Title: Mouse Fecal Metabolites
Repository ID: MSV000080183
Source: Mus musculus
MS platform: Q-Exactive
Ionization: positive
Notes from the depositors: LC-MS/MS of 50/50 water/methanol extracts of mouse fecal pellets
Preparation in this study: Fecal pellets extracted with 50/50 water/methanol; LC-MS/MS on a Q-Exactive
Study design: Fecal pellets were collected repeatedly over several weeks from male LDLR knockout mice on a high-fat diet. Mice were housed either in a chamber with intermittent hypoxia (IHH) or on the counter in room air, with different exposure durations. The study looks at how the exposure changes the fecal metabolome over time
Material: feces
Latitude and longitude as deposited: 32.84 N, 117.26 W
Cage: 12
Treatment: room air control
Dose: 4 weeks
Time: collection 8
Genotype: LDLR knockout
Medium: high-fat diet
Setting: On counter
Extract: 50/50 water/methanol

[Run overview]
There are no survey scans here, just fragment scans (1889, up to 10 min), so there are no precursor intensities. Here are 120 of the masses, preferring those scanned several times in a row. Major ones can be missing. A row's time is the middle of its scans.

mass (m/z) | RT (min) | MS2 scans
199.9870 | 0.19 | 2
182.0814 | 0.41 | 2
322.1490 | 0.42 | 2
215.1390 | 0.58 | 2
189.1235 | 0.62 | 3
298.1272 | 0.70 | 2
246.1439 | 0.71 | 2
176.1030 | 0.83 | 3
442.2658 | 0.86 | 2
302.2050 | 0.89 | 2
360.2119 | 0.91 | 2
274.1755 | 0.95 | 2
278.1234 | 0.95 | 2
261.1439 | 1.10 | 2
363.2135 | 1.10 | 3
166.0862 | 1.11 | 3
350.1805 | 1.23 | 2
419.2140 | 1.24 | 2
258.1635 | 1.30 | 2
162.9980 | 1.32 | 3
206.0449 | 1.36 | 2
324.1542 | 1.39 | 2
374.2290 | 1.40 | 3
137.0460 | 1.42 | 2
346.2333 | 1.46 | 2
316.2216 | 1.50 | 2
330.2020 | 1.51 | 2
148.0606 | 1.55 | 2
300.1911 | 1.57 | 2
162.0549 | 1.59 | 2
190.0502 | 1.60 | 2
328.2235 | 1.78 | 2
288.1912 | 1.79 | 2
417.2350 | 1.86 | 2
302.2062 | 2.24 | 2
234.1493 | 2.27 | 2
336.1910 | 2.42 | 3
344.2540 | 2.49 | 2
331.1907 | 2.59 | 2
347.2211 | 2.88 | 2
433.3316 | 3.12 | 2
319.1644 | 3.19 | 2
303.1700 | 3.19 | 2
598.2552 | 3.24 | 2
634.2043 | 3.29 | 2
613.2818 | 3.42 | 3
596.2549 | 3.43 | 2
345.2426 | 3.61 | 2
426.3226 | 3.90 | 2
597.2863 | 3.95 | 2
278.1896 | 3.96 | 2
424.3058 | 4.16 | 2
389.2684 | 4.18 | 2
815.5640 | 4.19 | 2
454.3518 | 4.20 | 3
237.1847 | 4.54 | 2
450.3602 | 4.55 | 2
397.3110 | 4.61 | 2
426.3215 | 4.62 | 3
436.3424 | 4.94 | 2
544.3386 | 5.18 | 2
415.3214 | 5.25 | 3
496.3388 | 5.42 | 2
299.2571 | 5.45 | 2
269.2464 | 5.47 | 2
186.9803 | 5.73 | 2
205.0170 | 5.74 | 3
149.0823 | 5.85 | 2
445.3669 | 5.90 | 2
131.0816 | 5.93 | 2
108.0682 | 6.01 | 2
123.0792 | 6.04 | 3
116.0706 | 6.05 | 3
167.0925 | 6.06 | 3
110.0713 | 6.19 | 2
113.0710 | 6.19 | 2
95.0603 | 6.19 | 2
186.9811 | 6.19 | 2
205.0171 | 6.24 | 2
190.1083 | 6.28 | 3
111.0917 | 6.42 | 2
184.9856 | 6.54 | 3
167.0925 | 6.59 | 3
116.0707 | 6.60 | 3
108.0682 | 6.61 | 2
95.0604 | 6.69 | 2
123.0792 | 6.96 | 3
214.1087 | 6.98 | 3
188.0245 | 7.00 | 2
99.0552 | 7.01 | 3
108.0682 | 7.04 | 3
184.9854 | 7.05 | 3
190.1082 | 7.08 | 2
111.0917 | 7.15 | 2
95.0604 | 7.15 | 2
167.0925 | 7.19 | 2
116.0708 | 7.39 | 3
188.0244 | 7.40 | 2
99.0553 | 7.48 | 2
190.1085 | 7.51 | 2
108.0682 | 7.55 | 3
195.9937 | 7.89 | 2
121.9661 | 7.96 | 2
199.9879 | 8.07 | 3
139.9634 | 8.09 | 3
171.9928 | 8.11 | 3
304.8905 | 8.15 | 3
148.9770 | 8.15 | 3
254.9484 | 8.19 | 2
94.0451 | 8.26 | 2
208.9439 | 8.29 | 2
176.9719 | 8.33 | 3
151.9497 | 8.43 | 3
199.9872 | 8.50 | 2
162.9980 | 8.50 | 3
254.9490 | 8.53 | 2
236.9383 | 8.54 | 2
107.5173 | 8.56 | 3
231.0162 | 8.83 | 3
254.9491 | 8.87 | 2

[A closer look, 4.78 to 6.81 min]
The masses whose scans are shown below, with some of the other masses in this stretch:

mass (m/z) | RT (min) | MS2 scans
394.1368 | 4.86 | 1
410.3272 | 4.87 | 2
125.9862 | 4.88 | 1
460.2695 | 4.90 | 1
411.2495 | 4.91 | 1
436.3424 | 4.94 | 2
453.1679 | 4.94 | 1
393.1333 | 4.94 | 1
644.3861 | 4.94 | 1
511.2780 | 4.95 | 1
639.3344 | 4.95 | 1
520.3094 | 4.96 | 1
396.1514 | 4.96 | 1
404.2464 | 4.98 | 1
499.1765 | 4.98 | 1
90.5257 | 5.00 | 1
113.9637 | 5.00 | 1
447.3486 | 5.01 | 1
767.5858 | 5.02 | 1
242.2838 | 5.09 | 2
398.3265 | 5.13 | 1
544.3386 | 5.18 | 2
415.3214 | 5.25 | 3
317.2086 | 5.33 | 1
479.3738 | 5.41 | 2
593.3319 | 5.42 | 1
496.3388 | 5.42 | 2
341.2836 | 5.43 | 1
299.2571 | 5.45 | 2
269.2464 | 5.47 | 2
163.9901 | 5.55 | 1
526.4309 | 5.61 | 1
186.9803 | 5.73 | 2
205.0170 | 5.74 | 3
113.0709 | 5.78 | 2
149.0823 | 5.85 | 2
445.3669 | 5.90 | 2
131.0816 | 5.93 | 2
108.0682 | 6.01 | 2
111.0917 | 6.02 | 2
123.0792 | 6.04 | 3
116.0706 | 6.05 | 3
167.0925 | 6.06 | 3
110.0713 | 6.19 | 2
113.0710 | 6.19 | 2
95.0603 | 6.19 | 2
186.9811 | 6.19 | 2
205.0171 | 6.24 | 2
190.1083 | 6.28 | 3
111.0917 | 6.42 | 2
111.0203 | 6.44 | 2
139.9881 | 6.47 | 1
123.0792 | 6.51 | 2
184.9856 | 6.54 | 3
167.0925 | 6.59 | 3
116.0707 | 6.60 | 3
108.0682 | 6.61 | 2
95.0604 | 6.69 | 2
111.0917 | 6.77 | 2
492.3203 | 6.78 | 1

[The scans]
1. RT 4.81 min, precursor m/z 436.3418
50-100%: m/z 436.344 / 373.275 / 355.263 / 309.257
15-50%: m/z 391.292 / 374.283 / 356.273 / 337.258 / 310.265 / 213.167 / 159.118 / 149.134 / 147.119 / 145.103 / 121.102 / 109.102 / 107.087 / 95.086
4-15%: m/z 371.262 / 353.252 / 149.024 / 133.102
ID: C26H46NO4+; most likely C26H42O4 as [M+NH4]+. No structure assigned. This scan alone may not settle the call. Confidence 0.78.
Annotated peaks:
- 436.344 C26H46NO4+ (precursor)
- 374.283 C24H38O3+•
- 373.275 C24H37O3+
- 356.273 C24H36O2+•
- 355.263 C24H35O2+
- 310.265 C23H34+•
- 309.257 C23H33+
- 149.024 C8H5O3+
- 95.086 C7H11+
Candidates for C26H42O4 [M+NH4]+, with the chance of each:
- CCOC(=O)CCC(C)C1CCC2C3CCC4CC(O)CCC4(C)C3CC(=O)C12C (in silico): 0.16
- COC(=O)CCC(C)C1CCC2C3CCC4CC(OC)CCC4(C)C3CC(=O)C12C: 0.04
- other: 0.80

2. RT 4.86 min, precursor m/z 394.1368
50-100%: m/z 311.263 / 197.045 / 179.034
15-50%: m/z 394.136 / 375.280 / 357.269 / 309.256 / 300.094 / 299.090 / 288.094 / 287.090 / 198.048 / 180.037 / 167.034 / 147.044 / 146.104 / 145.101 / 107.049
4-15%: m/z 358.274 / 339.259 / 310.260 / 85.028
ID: C23H21O6+; most likely C23H20O6 as [M+H]+. No structure assigned. The selected precursor is its M+1 isotope peak. Confidence 0.84.

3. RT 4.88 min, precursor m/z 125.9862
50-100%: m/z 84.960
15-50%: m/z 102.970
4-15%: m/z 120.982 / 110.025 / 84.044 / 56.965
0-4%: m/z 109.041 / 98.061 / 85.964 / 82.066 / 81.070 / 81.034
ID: Probably not a sample metabolite as such: calcium adduct ion, CaC3H4NO2+. Confidence 0.65.

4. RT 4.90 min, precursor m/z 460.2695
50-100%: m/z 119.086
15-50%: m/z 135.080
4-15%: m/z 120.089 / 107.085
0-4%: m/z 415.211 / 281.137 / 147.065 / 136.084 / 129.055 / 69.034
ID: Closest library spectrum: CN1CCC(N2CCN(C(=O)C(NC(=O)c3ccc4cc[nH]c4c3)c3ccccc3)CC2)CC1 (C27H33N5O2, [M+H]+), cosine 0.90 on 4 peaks; too weak to name it. No formula scored well. Low-mass fragments fit 119.086 C9H11+.

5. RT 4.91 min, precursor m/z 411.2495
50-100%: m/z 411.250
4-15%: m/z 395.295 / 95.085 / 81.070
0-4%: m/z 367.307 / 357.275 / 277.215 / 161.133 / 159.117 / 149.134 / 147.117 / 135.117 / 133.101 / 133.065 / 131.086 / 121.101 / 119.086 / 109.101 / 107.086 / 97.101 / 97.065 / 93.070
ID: C24H36NaO4+; most likely C24H36O4 as [M+Na]+. No structure assigned. Confidence 0.74.
Annotated peaks:
- 411.250 C24H36NaO4+ (precursor)
- 161.133 C12H17+
- 159.117 C12H15+
- 147.117 C11H15+
- 135.117 C10H15+
- 133.101 C10H13+
- 133.065 C9H9O+
- 131.086 C10H11+
- 121.101 C9H13+
- 119.086 C9H11+
- 109.101 C8H13+
- 107.086 C8H11+
- 97.101 C7H13+
- 97.065 C6H9O+
- 95.085 C7H11+
- 93.070 C7H9+
- 81.070 C6H9+

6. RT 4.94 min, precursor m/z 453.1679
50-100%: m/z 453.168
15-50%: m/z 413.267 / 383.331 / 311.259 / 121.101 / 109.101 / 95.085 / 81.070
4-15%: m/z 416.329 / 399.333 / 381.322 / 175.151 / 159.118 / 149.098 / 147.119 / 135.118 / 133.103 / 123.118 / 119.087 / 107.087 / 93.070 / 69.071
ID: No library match. No formula scored well. Low-mass fragments fit 121.101 C9H13+, 109.101 C8H13+, 95.085 C7H11+, 93.070 C7H9+, 81.070 C6H9+, 69.071 C5H9+.

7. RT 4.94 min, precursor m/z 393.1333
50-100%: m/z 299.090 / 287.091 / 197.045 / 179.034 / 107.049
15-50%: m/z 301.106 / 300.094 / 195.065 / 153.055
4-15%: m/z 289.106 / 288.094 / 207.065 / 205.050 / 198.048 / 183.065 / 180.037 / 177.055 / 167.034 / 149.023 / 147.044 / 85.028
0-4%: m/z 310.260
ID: C23H21O6+; most likely C23H20O6 as [M+H]+. No structure assigned. Confidence 0.96. Likely class: Diarylheptanoids.
Annotated peaks:
- 301.106 C17H17O5+ (C6H4O lost)
- 299.090 C17H15O5+ (C6H6O lost)
- 289.106 C16H17O5+
- 287.091 C16H15O5+
- 207.065 C11H11O4+
- 205.050 C11H9O4+
- 197.045 C9H9O5+
- 195.065 C10H11O4+
- 183.065 C9H11O4+
- 179.034 C9H7O4+
- 177.055 C10H9O3+
- 167.034 C8H7O4+
- 153.055 C8H9O3+
- 149.023 C8H5O3+
- 147.044 C9H7O2+
- 107.049 C7H7O+
- 85.028 C4H5O2+
Candidates for C23H20O6 [M+H]+, with the chance of each:
- COc1cc(O)c(Cc2ccccc2O)c(O)c1C(=O)C=Cc1ccc(O)cc1: 0.17
- methylphelligrin A, COc1cc2c(c(O)c1Cc1ccccc1O)C(=O)CC(c1ccc(O)cc1)O2: 0.14
- Methylphelligrin B, COc1cc(O)c2c(c1Cc1ccccc1O)OC(c1ccc(O)cc1)CC2=O: 0.11
- COc1cc(O)c(Cc2ccccc2O)c2c1C(=O)CC(c1ccc(O)cc1)O2 (in silico): 0.10
- other: 0.48

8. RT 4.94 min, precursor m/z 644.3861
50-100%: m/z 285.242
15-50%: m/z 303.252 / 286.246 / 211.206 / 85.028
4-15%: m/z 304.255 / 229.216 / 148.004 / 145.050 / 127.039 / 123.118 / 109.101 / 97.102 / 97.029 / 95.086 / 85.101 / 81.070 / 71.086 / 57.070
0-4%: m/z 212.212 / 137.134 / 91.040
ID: Ion formula probably C29H58NO14+.
Annotated peaks:
- 303.252 C17H35O4+
- 285.242 C17H33O3+
- 229.216 C14H29O2+
- 211.206 C14H27O+
- 145.050 C6H9O4+
- 127.039 C6H7O3+
- 109.101 C8H13+
- 97.102 C7H13+
- 97.029 C5H5O2+
- 95.086 C7H11+
- 85.101 C6H13+
- 85.028 C4H5O2+
- 81.070 C6H9+
- 71.086 C5H11+
- 57.070 C4H9+

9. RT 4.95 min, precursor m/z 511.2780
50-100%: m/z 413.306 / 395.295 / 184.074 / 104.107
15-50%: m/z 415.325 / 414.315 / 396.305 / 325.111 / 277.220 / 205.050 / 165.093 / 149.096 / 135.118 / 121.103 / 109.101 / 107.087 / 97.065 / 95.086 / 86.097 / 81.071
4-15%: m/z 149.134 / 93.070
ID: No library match. No formula scored well. Low-mass fragments fit 109.101 C8H13+, 104.107 C5H14NO+, 95.086 C7H11+, 93.070 C7H9+, 86.097 C5H12N+, 81.071 C6H9+. Commonly read as 104.107 (choline), though other structures fit.

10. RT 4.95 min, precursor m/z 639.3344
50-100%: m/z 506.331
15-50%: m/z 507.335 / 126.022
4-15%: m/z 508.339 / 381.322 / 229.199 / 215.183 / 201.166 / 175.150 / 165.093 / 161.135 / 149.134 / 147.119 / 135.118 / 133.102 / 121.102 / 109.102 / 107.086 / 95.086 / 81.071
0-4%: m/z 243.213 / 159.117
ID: C29H55N2O9S2+; most likely C29H51NO9S2 as [M+NH4]+. No structure assigned. Confidence 0.85.
Annotated peaks:
- 229.199 C14H29S+
- 215.183 C13H27S+
- 201.166 C12H25S+
- 147.119 C8H19S+
- 126.022 C2H8NO3S+
- 121.102 C9H13+
- 107.086 C8H11+
- 95.086 C7H11+
- 81.071 C6H9+

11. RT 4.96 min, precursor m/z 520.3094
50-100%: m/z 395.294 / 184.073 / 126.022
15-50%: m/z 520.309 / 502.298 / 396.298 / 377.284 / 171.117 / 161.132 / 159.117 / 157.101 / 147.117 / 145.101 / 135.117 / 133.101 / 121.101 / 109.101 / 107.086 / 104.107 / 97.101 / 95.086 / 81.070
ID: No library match. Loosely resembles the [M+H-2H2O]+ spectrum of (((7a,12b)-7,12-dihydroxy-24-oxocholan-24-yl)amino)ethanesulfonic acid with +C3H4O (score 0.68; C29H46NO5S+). Formula candidates: C29H46NO5S+, score 0.80. Assuming C29H46NO5S+: assigned ions: 502.298 C29H44NO4S+, 395.294 C27H39O2+, 377.284 C27H37O+, 171.117 C13H15+, 161.132 C12H17+, 159.117 C12H15+, 157.101 C12H13+, 147.117 C11H15+, 145.101 C11H13+, 135.117 C10H15+, 133.101 C10H13+, 126.022 C2H8NO3S+, 121.101 C9H13+, 109.101 C8H13+, 107.086 C8H11+, 104.107 C5H14NO+, 97.101 C7H13+, 95.086 C7H11+, 81.070 C6H9+. Mass differences fit H2O to 502.298.

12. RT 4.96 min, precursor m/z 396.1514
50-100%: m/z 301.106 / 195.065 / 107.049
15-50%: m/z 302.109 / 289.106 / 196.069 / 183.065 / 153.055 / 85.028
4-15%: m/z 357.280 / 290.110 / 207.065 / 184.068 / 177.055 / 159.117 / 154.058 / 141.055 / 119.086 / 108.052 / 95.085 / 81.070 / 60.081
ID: Ion formula probably C23H23O6+. The selected precursor is its M+1 isotope peak. Confidence 0.63.

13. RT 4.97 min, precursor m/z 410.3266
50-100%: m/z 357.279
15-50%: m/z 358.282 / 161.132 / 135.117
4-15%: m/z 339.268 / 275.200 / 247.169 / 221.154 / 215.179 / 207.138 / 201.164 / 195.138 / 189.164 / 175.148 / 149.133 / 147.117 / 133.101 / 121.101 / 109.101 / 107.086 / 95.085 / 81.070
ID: [M+NH4]+ of C24H40O4; probably Deoxycholic acid, CC(CCC(=O)O)C1CCC2C3CCC4CC(O)CCC4(C)C3CC(O)C12C or a near isomer. Confidence 0.85. Likely class: Steroids and steroid derivatives.
Annotated peaks:
- 357.279 C24H37O2+ (2 H2O + NH3 lost)
- 339.268 C24H35O+
- 221.154 C14H21O2+
- 215.179 C16H23+
- 207.138 C13H19O2+
- 201.164 C15H21+
- 195.138 C12H19O2+
- 189.164 C14H21+
- 175.148 C13H19+
- 161.132 C12H17+
- 149.133 C11H17+
- 147.117 C11H15+
- 135.117 C10H15+
- 133.101 C10H13+
- 121.101 C9H13+
- 109.101 C8H13+
- 107.086 C8H11+
- 95.085 C7H11+
- 81.070 C6H9+
Candidates for C24H40O4 [M+NH4]+, with the chance of each:
- Deoxycholic acid, CC(CCC(=O)O)C1CCC2C3CCC4CC(O)CCC4(C)C3CC(O)C12C: 0.41
- Hyodeoxycholic acid, CC(CCC(=O)O)C1CCC2C3CC(O)C4CC(O)CCC4(C)C3CCC12C: 0.08
- ChenoDeoxyCholic acid, CC(CCC(=O)O)C1CCC2C3C(O)CC4CC(O)CCC4(C)C3CCC12C: 0.08
- CC(CCC(=O)O)C1CCC2C3CCC4CC(O)CCC4(C)C3C(O)CC12C: 0.04
- 11beta,12beta-Dihydroxy-5beta-cholan-24-oic Acid, CC(CCC(=O)O)C1CCC2C3CCC4CCCCC4(C)C3C(O)C(O)C12C: 0.04
- other: 0.35

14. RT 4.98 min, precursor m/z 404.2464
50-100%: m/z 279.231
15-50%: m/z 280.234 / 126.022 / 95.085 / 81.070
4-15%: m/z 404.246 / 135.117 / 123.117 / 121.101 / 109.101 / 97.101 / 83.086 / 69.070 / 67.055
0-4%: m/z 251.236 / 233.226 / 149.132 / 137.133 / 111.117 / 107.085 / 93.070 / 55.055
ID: Tentatively the lipid FA 18:2;O amide of taurine (C20H37NO5S, [M+H]+). Confidence 0.68.
Annotated peaks:
- 404.246 C20H38NO5S+ (precursor)
- 279.231 C18H31O2+
- 135.117 C10H15+
- 126.022 C2H8NO3S+
- 123.117 C9H15+
- 121.101 C9H13+
- 109.101 C8H13+
- 97.101 C7H13+
- 95.085 C7H11+
- 83.086 C6H11+
- 81.070 C6H9+
- 69.070 C5H9+
- 67.055 C5H7+

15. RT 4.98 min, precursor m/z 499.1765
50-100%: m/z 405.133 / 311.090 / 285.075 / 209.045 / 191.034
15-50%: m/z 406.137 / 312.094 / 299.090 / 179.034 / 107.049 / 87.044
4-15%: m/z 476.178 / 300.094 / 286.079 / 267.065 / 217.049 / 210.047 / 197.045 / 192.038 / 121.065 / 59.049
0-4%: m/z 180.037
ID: C30H27O7+; most likely C30H26O7 as [M+H]+. No structure assigned. This scan alone may not settle the call. Confidence 0.74.
Annotated peaks:
- 405.133 C24H21O6+ (C6H6O lost)
- 311.090 C18H15O5+
- 299.090 C17H15O5+
- 285.075 C16H13O5+
- 267.065 C16H11O4+
- 217.049 C12H9O4+
- 209.045 C10H9O5+
- 197.045 C9H9O5+
- 191.034 C10H7O4+
- 179.034 C9H7O4+
- 121.065 C8H9O+
- 107.049 C7H7O+
- 87.044 C4H7O2+
- 59.049 C3H7O+

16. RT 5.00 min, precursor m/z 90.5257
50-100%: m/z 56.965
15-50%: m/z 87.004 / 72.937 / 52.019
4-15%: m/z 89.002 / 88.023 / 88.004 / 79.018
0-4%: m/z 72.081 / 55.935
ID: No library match. No formula scored well.

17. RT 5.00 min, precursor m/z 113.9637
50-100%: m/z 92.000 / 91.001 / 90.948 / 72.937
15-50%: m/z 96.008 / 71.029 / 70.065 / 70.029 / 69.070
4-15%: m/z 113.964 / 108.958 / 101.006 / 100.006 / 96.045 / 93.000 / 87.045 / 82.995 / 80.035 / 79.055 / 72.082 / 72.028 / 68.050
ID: Probably not a sample metabolite as such: iron adduct ion, FeC2H4NO+. This scan alone may not settle the call. Confidence 0.95.

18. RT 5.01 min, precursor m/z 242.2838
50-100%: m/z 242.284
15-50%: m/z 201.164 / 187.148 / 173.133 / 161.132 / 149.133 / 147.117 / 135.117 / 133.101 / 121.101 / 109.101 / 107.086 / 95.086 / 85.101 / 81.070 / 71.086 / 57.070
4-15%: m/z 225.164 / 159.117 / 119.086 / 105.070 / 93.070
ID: The ion is C16H36N+.

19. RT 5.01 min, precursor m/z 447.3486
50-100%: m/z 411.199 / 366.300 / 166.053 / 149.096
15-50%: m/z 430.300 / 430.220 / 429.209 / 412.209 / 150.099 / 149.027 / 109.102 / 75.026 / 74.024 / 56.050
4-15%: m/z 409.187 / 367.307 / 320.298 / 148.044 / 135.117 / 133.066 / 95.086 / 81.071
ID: Ion formula probably C28H47O4+. This scan alone may not settle the call. Much of the strong signal is not assigned to this ion.

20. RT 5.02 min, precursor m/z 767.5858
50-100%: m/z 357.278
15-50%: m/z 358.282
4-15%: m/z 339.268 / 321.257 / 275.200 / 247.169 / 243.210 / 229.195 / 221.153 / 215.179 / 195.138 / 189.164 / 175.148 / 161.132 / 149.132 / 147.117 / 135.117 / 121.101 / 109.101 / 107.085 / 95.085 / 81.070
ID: Tentatively CC(CCC(=O)OC1CCC2(C)C(CCC3C2CC(O)C2(C)C(C(C)CCC(=O)O)CCC32)C1)C1CCC2C3CCC4CC(O)CCC4(C)C3CC(O)C12C or a related isomer (C48H78O7, [M+H]+). Confidence 0.51. Likely class: Steroids and steroid derivatives.
Annotated peaks:
- 357.278 C24H37O2+
- 339.268 C24H35O+
- 321.257 C24H33+
- 275.200 C18H27O2+
- 247.169 C16H23O2+
- 243.210 C18H27+
- 229.195 C17H25+
- 221.153 C14H21O2+
- 215.179 C16H23+
- 195.138 C12H19O2+
- 189.164 C14H21+
- 175.148 C13H19+
- 161.132 C12H17+
- 149.132 C11H17+
- 147.117 C11H15+
- 135.117 C10H15+
- 121.101 C9H13+
- 109.101 C8H13+
- 107.085 C8H11+
- 95.085 C7H11+
- 81.070 C6H9+

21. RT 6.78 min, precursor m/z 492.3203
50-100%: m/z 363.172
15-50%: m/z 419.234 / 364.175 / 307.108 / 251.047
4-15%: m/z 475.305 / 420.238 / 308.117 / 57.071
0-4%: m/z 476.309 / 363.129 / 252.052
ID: Tentatively bis(2,4-ditert-butylphenyl) hydrogen phosphate, CC(C)(C)c1ccc(OP(=O)(O)Oc2ccc(C(C)(C)C)cc2C(C)(C)C)c(C(C)(C)C)c1 or a related isomer (C28H43O4P, [M+NH4]+). Confidence 0.51.
Annotated peaks:
- 419.234 C24H36O4P+ (C4H11N lost)
- 363.172 C20H28O4P+
- 308.117 C16H21O4P+•
- 307.108 C16H20O4P+
- 251.047 C12H12O4P+
- 57.071 C4H9+
Candidates for C28H43O4P [M+NH4]+, with the chance of each:
- bis(2,4-ditert-butylphenyl) hydrogen phosphate, CC(C)(C)c1ccc(OP(=O)(O)Oc2ccc(C(C)(C)C)cc2C(C)(C)C)c(C(C)(C)C)c1: 0.38
- bis(2,6-ditert-butylphenyl) hydrogen phosphate, CC(C)(C)c1cccc(C(C)(C)C)c1OP(=O)(O)Oc1c(C(C)(C)C)cccc1C(C)(C)C: 0.04
- bis(3,5-ditert-butylphenyl) hydrogen phosphate, CC(C)(C)c1cc(OP(=O)(O)Oc2cc(C(C)(C)C)cc(C(C)(C)C)c2)cc(C(C)(C)C)c1: 0.03
- other: 0.55

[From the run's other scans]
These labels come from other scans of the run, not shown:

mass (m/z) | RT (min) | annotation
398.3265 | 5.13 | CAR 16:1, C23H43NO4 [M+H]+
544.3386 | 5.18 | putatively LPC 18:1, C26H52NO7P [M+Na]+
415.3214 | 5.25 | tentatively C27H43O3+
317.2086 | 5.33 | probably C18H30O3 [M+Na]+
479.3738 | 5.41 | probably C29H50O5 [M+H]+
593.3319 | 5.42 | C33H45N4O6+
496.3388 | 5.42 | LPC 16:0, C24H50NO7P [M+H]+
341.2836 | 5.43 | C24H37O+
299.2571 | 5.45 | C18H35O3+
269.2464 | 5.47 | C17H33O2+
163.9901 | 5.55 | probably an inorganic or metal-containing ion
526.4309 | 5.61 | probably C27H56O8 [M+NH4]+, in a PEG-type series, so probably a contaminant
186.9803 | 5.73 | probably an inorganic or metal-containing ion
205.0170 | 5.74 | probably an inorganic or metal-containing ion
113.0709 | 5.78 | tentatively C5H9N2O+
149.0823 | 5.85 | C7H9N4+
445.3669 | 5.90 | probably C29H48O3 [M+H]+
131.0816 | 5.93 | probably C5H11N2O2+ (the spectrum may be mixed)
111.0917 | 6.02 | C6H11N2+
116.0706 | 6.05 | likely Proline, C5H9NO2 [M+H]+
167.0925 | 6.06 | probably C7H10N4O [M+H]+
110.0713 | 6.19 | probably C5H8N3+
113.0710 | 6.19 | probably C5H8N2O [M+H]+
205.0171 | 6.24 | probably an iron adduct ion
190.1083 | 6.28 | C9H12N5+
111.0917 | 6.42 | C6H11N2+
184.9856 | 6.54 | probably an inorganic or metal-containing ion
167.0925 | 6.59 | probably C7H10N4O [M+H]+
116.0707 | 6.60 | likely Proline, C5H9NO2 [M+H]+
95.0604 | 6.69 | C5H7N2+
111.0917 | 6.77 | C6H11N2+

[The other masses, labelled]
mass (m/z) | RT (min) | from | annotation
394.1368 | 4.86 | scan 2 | perhaps an isotope peak of C23H21O6+
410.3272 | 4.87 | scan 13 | likely Deoxycholic acid or an isomer, C24H40O4 [M+NH4]+
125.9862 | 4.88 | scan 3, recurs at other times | probably a calcium adduct ion (perhaps background, or a peak's tail)
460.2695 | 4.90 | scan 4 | unknown
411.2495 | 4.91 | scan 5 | probably C24H36O4 [M+Na]+
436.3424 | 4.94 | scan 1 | probably C26H42O4 [M+NH4]+
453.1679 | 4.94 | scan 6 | unknown
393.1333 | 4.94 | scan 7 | probably C23H20O6 [M+H]+
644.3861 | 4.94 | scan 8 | tentatively C29H58NO14+
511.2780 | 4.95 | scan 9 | unknown
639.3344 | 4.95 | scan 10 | probably C29H51NO9S2 [M+NH4]+
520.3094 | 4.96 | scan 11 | unknown
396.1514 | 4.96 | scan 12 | perhaps an isotope peak of C23H23O6+
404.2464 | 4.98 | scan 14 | tentatively FA 18:2;O amide of taurine, C20H37NO5S [M+H]+
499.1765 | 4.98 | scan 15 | probably C30H26O7 [M+H]+
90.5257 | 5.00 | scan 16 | unknown
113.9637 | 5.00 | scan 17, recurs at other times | probably an iron adduct ion (perhaps background, or a peak's tail)
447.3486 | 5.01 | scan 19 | tentatively C28H47O4+ (the spectrum may be mixed)
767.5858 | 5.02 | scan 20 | tentatively CC(CCC(=O)OC1CCC2(C)C(CCC3C2CC(O)C2(C)C(C(C)CCC(=O)O)CCC32)C1)C1CCC2C3CCC4CC(O)CCC4(C)C3CC(O)C12C or an isomer, C48H78O7 [M+H]+
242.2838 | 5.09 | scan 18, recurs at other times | probably C16H36N+ (perhaps background, or a peak's tail)
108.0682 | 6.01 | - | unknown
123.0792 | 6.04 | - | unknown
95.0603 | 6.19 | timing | probably [M+H-H2O]+ of the molecule that gives 113.0710 (C5H8N2O)
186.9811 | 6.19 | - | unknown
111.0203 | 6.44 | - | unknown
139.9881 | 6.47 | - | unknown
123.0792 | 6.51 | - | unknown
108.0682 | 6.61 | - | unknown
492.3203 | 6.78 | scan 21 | tentatively bis(2,4-ditert-butylphenyl) hydrogen phosphate or an isomer, C28H43O4P [M+NH4]+, usually a lab contaminant

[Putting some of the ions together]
- At 6.19 min, 2 masses probably come from one molecule, C5H8N2O: 113.0710 [M+H]+ and 95.0603 [M+H-H2O]+.